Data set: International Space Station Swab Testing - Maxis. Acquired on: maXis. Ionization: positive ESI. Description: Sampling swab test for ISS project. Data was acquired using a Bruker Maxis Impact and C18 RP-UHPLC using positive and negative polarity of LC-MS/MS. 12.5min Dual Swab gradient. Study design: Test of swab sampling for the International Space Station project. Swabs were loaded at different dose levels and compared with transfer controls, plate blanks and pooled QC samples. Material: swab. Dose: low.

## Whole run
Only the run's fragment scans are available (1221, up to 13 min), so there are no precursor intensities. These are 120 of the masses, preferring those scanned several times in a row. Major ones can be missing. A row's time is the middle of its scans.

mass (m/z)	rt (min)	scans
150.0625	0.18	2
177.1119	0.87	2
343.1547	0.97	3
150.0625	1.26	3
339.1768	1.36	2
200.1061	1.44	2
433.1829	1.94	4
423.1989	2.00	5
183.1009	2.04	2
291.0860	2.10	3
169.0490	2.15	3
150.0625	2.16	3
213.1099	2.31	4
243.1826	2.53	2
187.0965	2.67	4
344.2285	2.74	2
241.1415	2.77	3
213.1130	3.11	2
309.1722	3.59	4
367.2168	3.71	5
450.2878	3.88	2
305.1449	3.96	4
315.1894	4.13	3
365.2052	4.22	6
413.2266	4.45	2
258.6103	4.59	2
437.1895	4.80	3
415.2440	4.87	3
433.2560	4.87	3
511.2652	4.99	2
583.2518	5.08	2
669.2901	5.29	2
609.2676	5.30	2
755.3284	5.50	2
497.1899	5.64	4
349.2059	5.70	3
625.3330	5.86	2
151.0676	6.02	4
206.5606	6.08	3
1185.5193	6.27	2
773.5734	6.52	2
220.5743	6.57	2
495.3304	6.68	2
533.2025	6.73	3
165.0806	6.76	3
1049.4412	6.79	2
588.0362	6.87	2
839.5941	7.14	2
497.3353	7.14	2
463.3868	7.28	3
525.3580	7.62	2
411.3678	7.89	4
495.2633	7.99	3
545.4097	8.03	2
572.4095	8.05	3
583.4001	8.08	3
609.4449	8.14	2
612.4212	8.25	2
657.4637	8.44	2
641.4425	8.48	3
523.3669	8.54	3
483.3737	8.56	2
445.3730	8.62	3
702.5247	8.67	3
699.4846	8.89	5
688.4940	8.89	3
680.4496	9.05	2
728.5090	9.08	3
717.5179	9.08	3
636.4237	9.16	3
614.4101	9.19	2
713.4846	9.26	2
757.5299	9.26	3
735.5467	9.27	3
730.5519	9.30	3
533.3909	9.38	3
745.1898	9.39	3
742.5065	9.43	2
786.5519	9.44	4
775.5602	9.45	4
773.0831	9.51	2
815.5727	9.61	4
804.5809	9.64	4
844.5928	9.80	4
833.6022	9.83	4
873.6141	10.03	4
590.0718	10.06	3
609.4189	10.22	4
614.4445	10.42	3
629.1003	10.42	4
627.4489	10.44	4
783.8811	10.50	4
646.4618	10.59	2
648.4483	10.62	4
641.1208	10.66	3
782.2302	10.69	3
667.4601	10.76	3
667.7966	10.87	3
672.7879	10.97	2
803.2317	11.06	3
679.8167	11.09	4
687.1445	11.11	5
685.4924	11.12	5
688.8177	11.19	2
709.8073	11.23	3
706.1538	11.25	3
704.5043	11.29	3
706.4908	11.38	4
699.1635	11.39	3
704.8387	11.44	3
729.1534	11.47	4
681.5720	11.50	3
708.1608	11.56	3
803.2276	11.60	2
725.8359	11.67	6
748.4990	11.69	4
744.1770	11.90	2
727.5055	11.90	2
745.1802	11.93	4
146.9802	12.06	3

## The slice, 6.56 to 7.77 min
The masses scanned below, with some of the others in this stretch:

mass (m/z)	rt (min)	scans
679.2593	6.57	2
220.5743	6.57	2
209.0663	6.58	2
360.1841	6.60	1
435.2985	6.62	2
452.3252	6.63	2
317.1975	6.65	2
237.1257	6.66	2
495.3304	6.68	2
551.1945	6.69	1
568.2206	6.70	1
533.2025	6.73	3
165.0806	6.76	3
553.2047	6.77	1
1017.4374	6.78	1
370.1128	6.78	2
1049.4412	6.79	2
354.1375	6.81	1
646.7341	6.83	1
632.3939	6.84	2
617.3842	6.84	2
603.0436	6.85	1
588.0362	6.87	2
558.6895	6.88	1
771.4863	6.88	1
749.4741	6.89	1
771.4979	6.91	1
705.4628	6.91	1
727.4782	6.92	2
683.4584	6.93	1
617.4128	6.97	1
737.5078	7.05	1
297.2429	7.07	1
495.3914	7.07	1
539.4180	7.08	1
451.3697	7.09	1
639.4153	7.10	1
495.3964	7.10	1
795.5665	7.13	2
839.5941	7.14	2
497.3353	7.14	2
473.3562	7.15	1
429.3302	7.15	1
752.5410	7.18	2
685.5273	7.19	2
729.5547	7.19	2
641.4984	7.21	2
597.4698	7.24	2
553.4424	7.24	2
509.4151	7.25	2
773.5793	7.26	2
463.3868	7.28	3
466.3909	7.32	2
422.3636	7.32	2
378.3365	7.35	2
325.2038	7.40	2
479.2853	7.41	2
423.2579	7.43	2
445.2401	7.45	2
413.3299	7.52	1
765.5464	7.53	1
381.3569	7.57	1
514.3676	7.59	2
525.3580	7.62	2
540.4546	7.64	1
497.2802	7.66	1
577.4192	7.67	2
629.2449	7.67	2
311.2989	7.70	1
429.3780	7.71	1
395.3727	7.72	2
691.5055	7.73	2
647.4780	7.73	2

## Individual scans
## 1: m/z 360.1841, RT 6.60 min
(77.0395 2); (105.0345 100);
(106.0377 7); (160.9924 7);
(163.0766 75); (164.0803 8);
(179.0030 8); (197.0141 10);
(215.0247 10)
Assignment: Tentatively Di(propylene glycol) dibenzoate, CC(COCC(C)OC(=O)c1ccccc1)OC(=O)c1ccccc1 (C20H22O5, [M+NH4]+). A better scan would help confirm this. Confidence 0.51.
Ranked candidates for C20H22O5 [M+NH4]+: 0.51 Di(propylene glycol) dibenzoate, CC(COCC(C)OC(=O)c1ccccc1)OC(=O)c1ccccc1; 0.10 2-(2-benzoyloxypropoxy)propyl benzoate, CC(COC(=O)c1ccccc1)OCC(C)OC(=O)c1ccccc1; 0.04 2-(1-benzoyloxypropan-2-yloxy)propyl benzoate, CC(COC(=O)c1ccccc1)OC(C)COC(=O)c1ccccc1; 0.03 3-(3-benzoyloxypropoxy)propyl benzoate, O=C(OCCCOCCCOC(=O)c1ccccc1)c1ccccc1; 0.32 not listed

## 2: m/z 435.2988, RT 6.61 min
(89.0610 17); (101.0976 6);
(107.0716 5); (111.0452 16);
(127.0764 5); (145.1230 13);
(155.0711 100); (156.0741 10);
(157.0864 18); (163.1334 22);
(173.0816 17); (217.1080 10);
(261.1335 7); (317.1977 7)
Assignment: Tentative composition C22H43O8+. This ion alone may not settle the call. Confidence 0.82.

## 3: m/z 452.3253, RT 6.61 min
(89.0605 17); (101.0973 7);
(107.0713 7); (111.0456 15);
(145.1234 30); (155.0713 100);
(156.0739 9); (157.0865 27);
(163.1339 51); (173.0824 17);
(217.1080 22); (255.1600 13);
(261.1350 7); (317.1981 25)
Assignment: Tentatively Bis[2-(2-butoxyethoxy)ethyl] hexandioate, CCCCOCCOCCOC(=O)CCCCC(=O)OCCOCCOCCCC (C22H42O8, [M+NH4]+). Confidence 0.66.
Ranked candidates for C22H42O8 [M+NH4]+: 0.66 Bis[2-(2-butoxyethoxy)ethyl] hexandioate, CCCCOCCOCCOC(=O)CCCCC(=O)OCCOCCOCCCC; 0.05 bis[2-[2-(2-methylpropoxy)ethoxy]ethyl] hexanedioate, CC(C)COCCOCCOC(=O)CCCCC(=O)OCCOCCOCC(C)C; 0.29 not listed

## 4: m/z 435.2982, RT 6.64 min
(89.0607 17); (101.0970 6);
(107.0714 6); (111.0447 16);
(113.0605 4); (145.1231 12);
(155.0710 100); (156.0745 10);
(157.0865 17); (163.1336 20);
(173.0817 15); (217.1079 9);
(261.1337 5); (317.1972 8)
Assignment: Elutes with scan 3, and the two masses fit one molecule, C22H42O8, as [M+NH4]+ there and [M+H]+ here. So this ion is probably C22H43O8+.

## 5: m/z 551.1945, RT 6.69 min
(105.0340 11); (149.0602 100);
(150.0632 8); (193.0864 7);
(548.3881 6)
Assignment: Ion C30H31O10+, likely [M+H]+ of C30H30O10; structure open. Confidence 0.89. Likely class: Benzene and substituted derivatives. A better scan would help confirm this.
Ranked candidates for C30H30O10 [M+H]+: 0.18 O=C(OCCOCCOC(=O)c1ccccc1C(=O)OCCOCCOC(=O)c1ccccc1)c1ccccc1 (in silico); 0.82 not listed

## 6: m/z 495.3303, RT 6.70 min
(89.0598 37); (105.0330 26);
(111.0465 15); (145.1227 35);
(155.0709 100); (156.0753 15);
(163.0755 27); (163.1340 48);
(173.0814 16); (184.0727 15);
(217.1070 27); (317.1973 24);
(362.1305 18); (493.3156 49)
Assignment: By mass alone: 89.0598 C4H9O2+.

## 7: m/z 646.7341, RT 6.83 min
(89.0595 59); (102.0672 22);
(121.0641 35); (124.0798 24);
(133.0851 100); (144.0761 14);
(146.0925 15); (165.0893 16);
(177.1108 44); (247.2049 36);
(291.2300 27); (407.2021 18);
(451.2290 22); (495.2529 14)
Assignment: By mass alone: 89.0595 C4H9O2+.

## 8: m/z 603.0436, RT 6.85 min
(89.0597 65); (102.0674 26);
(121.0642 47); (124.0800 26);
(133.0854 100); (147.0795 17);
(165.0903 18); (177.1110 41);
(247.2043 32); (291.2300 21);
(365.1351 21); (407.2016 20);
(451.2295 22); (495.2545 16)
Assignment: By mass alone: 89.0597 C4H9O2+.

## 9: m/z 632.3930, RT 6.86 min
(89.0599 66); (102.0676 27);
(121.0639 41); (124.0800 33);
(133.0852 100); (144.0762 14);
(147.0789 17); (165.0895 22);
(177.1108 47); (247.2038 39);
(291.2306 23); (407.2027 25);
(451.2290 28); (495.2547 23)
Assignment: By mass alone: 89.0599 C4H9O2+.

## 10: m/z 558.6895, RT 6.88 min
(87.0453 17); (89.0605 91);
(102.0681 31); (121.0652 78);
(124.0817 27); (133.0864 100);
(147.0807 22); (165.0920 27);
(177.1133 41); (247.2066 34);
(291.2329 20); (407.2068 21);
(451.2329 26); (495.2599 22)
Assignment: By mass alone: 89.0605 C4H9O2+, 87.0453 C4H7O2+.

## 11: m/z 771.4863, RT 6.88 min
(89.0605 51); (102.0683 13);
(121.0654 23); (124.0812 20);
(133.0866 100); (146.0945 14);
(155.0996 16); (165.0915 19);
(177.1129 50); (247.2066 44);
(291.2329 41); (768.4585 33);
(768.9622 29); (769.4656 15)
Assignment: By mass alone: 89.0605 C4H9O2+.

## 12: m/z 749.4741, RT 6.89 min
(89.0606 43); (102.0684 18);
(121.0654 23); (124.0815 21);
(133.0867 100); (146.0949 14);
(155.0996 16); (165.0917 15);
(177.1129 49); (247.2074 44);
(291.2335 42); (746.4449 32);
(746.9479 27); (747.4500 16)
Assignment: By mass alone: 89.0606 C4H9O2+.

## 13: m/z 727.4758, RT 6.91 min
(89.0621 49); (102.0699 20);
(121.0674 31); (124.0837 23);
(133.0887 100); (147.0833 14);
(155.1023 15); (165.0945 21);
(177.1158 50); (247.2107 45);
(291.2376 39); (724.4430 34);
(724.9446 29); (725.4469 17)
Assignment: Not annotated.

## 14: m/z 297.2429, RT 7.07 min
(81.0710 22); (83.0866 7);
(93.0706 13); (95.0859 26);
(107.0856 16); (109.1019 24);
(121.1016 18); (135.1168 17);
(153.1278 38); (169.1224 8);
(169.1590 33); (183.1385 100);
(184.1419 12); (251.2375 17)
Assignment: Losses from the precursor: CH2O2 to 251.2375. Composition C18H33O3+; not identified further. A better scan would help confirm this. Confidence 0.98.

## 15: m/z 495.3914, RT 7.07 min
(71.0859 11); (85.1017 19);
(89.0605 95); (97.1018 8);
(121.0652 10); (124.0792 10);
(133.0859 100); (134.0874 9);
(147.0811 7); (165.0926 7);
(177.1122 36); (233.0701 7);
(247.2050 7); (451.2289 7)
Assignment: Fragments: 177.1122 C8H17O4+, 133.0859 C6H13O3+, 89.0605 C4H9O2+, 85.1017 C6H13+. Formula C26H54O8 ([M+H]+), rings plus double bonds: 0. No structure assigned.

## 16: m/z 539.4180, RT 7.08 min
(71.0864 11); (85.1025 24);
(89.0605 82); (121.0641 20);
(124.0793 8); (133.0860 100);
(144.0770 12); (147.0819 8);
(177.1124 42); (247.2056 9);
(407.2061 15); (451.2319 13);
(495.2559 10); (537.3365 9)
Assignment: Fragments: 177.1124 C8H17O4+, 133.0860 C6H13O3+, 89.0605 C4H9O2+, 85.1025 C6H13+. Ion C28H59O9+, likely [M+H]+ of C28H58O9; structure open. Confidence 0.84.
Ranked candidates for C28H58O9 [M+H]+: 0.42 Octaethylene glycol monododecyl ether, CCCCCCCCCCCCOCCOCCOCCOCCOCCOCCOCCOCCO; 0.03 CC(C)CC(C)CC(CC(C)C)OCCOCCOCCOCCOCCOCCOCCOCCO; 0.55 not listed

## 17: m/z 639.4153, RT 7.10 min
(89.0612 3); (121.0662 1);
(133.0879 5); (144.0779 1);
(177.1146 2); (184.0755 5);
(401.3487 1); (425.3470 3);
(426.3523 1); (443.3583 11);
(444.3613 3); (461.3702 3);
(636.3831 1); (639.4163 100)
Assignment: By mass alone: 89.0612 C4H9O2+.

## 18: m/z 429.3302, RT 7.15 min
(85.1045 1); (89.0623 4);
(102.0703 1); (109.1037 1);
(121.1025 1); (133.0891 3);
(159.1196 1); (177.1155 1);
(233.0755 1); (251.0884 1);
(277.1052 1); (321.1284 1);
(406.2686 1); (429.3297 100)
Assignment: By mass alone: 121.1025 C9H13+.

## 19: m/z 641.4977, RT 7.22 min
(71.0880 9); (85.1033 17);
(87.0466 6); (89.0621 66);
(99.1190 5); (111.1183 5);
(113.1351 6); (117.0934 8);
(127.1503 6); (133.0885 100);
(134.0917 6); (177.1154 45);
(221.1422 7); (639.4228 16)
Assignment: By mass alone: 127.1503 C9H19+, 111.1183 C8H15+, 85.1033 C6H13+.

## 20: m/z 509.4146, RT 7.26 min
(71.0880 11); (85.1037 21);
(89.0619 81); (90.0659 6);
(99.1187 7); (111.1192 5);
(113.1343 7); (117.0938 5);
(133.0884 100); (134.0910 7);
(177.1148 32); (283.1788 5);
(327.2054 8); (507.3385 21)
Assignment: By mass alone: 113.1343 C8H17+, 99.1187 C7H15+.

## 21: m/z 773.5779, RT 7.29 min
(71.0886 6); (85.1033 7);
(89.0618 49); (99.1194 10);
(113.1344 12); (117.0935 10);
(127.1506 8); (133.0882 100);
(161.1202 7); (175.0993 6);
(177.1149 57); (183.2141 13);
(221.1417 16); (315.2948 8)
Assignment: By mass alone: 113.1344 C8H17+, 89.0618 C4H9O2+, 85.1033 C6H13+.

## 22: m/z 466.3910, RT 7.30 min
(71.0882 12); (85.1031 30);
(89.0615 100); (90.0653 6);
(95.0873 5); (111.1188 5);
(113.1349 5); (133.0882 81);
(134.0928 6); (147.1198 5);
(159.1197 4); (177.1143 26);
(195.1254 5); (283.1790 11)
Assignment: By mass alone: 111.1188 C8H15+, 89.0615 C4H9O2+, 85.1031 C6H13+.

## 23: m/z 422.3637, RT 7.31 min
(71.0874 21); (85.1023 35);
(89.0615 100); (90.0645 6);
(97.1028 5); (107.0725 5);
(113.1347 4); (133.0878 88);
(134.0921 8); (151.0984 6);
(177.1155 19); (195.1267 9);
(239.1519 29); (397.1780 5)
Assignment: By mass alone: 97.1028 C7H13+, 89.0615 C4H9O2+, 85.1023 C6H13+, 71.0874 C5H11+.

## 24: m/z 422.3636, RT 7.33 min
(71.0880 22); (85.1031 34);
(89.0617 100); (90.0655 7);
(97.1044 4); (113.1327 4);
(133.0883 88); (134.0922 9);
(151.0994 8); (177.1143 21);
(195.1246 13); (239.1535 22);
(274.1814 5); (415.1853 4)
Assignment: By mass alone: 89.0617 C4H9O2+, 85.1031 C6H13+.

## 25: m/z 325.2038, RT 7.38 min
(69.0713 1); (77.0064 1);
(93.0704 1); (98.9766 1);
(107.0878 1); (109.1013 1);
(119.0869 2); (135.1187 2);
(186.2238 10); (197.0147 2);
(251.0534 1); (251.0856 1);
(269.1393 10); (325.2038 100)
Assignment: Losses from the precursor: C4H8 to 269.1393. By mass alone: 135.1187 C10H15+, 107.0878 C8H11+, 69.0713 C5H9+.

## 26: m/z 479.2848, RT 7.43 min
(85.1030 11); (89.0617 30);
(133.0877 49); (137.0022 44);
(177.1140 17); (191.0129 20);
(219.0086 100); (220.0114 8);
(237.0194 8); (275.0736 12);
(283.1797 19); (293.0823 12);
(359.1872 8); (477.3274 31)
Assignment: By mass alone: 89.0617 C4H9O2+, 85.1030 C6H13+.

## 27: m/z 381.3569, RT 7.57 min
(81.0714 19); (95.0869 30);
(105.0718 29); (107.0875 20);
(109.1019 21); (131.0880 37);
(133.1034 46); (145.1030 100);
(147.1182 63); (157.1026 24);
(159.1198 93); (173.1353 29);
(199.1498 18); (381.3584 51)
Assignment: By mass alone: 107.0875 C8H11+, 95.0869 C7H11+, 81.0714 C6H9+.

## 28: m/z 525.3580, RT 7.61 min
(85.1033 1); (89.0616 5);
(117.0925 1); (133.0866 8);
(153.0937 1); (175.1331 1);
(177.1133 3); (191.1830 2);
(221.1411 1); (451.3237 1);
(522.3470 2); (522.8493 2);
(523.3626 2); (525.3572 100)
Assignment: By mass alone: 89.0616 C4H9O2+, 85.1033 C6H13+.

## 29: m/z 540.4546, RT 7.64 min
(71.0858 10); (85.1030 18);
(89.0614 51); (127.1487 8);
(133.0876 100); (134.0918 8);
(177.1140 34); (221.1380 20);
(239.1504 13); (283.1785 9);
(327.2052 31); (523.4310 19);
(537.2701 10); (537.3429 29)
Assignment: Losses from the precursor: NH3 to 523.4310. Tentative composition C29H58N5O4+. The call may need more than this one scan. Confidence 0.54.

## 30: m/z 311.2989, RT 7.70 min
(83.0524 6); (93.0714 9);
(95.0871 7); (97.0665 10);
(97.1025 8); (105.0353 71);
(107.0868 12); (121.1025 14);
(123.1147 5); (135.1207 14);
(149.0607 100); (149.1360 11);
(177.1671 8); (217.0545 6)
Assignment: By mass alone: 107.0868 C8H11+, 97.1025 C7H13+, 95.0871 C7H11+, 93.0714 C7H9+.

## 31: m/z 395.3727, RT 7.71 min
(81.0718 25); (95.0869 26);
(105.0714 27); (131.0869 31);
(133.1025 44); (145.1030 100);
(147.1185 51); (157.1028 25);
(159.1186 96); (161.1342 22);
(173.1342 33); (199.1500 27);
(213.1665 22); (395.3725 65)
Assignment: By mass alone: 95.0869 C7H11+, 81.0718 C6H9+.

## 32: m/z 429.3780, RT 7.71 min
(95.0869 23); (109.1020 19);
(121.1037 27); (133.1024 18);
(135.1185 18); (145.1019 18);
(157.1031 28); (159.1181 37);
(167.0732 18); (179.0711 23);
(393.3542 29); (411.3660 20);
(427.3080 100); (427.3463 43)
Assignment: Losses from the precursor: H2O to 411.3660. Tentative composition C29H49O2+. The call may need more than this one scan. Confidence 0.65.
Ranked candidates for C29H48O2 [M+H]+: 0.18 CCC(CCC(C)C1CCC2C3C(=O)C=C4CC(O)CCC4(C)C3CCC12C)C(C)C; 0.05 CCC(CCC(C)C1CCC2C3C(C=O)=C4CC(O)CCC4(C)C3CCC12C)C(C)C; 0.77 not listed

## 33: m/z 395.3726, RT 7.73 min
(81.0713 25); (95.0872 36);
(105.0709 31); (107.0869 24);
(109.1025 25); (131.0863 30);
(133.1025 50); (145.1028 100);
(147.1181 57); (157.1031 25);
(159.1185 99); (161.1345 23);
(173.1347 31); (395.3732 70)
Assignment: By mass alone: 109.1025 C8H13+, 107.0869 C8H11+, 95.0872 C7H11+, 81.0713 C6H9+.

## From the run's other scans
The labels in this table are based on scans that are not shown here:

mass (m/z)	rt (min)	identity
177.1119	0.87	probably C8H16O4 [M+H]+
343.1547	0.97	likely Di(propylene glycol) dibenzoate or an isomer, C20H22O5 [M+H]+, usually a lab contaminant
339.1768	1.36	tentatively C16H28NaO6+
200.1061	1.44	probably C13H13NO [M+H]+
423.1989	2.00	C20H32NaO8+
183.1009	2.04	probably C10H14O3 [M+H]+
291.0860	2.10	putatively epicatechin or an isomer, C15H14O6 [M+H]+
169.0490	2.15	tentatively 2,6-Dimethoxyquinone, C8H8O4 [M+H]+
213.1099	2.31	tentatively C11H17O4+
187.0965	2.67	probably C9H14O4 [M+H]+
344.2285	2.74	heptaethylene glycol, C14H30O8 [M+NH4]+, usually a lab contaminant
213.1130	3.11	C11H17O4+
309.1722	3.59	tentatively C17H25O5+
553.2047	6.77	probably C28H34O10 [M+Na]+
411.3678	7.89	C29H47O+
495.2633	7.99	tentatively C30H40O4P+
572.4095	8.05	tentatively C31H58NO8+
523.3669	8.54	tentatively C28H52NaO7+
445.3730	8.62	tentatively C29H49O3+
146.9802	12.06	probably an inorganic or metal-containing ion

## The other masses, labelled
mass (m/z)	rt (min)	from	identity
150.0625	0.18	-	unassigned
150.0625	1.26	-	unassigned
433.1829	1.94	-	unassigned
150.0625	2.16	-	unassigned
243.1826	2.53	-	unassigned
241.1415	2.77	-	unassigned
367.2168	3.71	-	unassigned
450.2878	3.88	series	likely an ethoxylated polymer, in a series 44.026 Da apart in neutral mass
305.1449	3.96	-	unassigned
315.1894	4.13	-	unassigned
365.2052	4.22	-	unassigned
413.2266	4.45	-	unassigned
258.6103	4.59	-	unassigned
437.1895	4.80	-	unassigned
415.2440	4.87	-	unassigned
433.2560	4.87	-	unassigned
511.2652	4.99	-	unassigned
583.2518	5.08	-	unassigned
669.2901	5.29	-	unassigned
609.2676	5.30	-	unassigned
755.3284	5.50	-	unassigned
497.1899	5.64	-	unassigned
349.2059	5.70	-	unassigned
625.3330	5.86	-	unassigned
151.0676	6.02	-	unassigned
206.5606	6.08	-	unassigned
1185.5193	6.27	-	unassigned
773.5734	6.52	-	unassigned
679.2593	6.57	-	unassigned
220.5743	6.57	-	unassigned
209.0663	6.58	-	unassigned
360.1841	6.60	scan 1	tentatively Di(propylene glycol) dibenzoate, C20H22O5 [M+NH4]+, usually a lab contaminant
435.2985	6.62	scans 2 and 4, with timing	probably [M+H]+ of the molecule that gives 452.3252 (tentatively Bis[2-(2-butoxyethoxy)ethyl] hexandioate), usually a lab contaminant
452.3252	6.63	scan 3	tentatively Bis[2-(2-butoxyethoxy)ethyl] hexandioate, C22H42O8 [M+NH4]+, usually a lab contaminant
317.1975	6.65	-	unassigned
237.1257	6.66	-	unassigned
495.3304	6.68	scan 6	unassigned
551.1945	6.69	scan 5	probably C30H30O10 [M+H]+
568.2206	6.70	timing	probably [M+NH4]+ of the molecule that gives 551.1945 (C30H30O10)
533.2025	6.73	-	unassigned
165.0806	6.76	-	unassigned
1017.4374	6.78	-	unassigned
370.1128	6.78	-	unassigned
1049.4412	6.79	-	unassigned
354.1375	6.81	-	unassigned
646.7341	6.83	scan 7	unassigned
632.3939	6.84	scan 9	unassigned
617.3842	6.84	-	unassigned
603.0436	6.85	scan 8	unassigned
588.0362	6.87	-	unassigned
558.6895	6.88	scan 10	unassigned
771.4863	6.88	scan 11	unassigned
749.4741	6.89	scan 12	unassigned
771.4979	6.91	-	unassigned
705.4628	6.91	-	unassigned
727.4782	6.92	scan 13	unassigned
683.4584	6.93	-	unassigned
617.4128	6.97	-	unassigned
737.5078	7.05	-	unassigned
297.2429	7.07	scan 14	probably C18H33O3+
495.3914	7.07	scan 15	probably C26H54O8 [M+H]+
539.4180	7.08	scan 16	probably C28H58O9 [M+H]+
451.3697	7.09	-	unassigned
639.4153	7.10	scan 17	unassigned
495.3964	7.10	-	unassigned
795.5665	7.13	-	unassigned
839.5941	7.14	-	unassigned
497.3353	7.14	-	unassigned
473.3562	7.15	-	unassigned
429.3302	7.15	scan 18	unassigned
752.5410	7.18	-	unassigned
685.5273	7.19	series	likely an ethoxylated polymer, in a series 44.026 Da apart in neutral mass
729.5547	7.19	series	likely an ethoxylated polymer, in a series 44.026 Da apart in neutral mass
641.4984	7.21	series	likely an ethoxylated polymer, in a series 44.026 Da apart in neutral mass
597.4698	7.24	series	likely an ethoxylated polymer, in a series 44.026 Da apart in neutral mass
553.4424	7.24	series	likely an ethoxylated polymer, in a series 44.026 Da apart in neutral mass
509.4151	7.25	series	likely an ethoxylated polymer, in a series 44.026 Da apart in neutral mass
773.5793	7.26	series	likely an ethoxylated polymer, in a series 44.026 Da apart in neutral mass
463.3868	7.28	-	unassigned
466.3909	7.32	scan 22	unassigned
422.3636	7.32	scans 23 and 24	unassigned
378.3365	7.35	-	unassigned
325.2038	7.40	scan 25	unassigned
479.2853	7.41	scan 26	unassigned
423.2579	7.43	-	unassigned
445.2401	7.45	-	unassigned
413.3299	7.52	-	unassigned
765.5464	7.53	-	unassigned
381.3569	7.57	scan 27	unassigned
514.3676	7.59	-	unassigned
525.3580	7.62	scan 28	unassigned
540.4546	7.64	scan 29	tentatively C29H58N5O4+
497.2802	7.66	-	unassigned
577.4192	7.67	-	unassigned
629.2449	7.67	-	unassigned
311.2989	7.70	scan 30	unassigned
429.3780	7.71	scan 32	tentatively C29H49O2+
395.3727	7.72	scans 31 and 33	unassigned
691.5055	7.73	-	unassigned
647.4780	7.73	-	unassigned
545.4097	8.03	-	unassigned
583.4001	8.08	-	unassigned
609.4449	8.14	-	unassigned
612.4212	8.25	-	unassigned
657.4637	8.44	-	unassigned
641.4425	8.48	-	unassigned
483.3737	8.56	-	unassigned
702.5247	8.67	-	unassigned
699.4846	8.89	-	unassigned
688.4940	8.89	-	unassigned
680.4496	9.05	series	likely an ethoxylated polymer, in a series 44.026 Da apart in neutral mass
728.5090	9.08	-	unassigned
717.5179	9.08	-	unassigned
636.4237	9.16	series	likely an ethoxylated polymer, in a series 44.026 Da apart in neutral mass
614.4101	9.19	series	likely an ethoxylated polymer, in a series 44.026 Da apart in neutral mass
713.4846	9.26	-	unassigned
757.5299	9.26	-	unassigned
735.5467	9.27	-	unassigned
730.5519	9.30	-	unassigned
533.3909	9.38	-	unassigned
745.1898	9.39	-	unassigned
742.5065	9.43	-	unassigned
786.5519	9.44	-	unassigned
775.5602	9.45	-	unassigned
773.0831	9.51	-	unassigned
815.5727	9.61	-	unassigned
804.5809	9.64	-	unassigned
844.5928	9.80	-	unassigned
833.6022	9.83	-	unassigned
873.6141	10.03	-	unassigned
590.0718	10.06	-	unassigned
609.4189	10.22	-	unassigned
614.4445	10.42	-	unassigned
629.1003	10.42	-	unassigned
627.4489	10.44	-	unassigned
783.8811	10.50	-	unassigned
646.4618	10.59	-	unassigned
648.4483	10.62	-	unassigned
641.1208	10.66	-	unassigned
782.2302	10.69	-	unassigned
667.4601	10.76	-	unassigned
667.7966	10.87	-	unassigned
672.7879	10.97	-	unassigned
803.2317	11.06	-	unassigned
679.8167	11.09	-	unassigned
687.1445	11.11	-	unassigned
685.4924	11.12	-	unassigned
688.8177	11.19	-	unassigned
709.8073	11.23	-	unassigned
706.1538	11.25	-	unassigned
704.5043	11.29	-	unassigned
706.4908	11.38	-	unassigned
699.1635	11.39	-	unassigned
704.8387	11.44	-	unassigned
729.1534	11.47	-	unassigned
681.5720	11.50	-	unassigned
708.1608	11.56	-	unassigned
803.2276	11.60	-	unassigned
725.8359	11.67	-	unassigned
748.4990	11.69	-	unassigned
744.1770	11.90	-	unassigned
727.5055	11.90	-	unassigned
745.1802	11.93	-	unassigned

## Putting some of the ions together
- At 6.63 min, 2 masses probably come from one molecule, tentatively Bis[2-(2-butoxyethoxy)ethyl] hexandioate (C22H42O8), usually a lab contaminant: 452.3252 [M+NH4]+ and 435.2985 [M+H]+.
- At 6.69 min, 2 masses probably come from one molecule, C30H30O10: 551.1945 [M+H]+ and 568.2206 [M+NH4]+.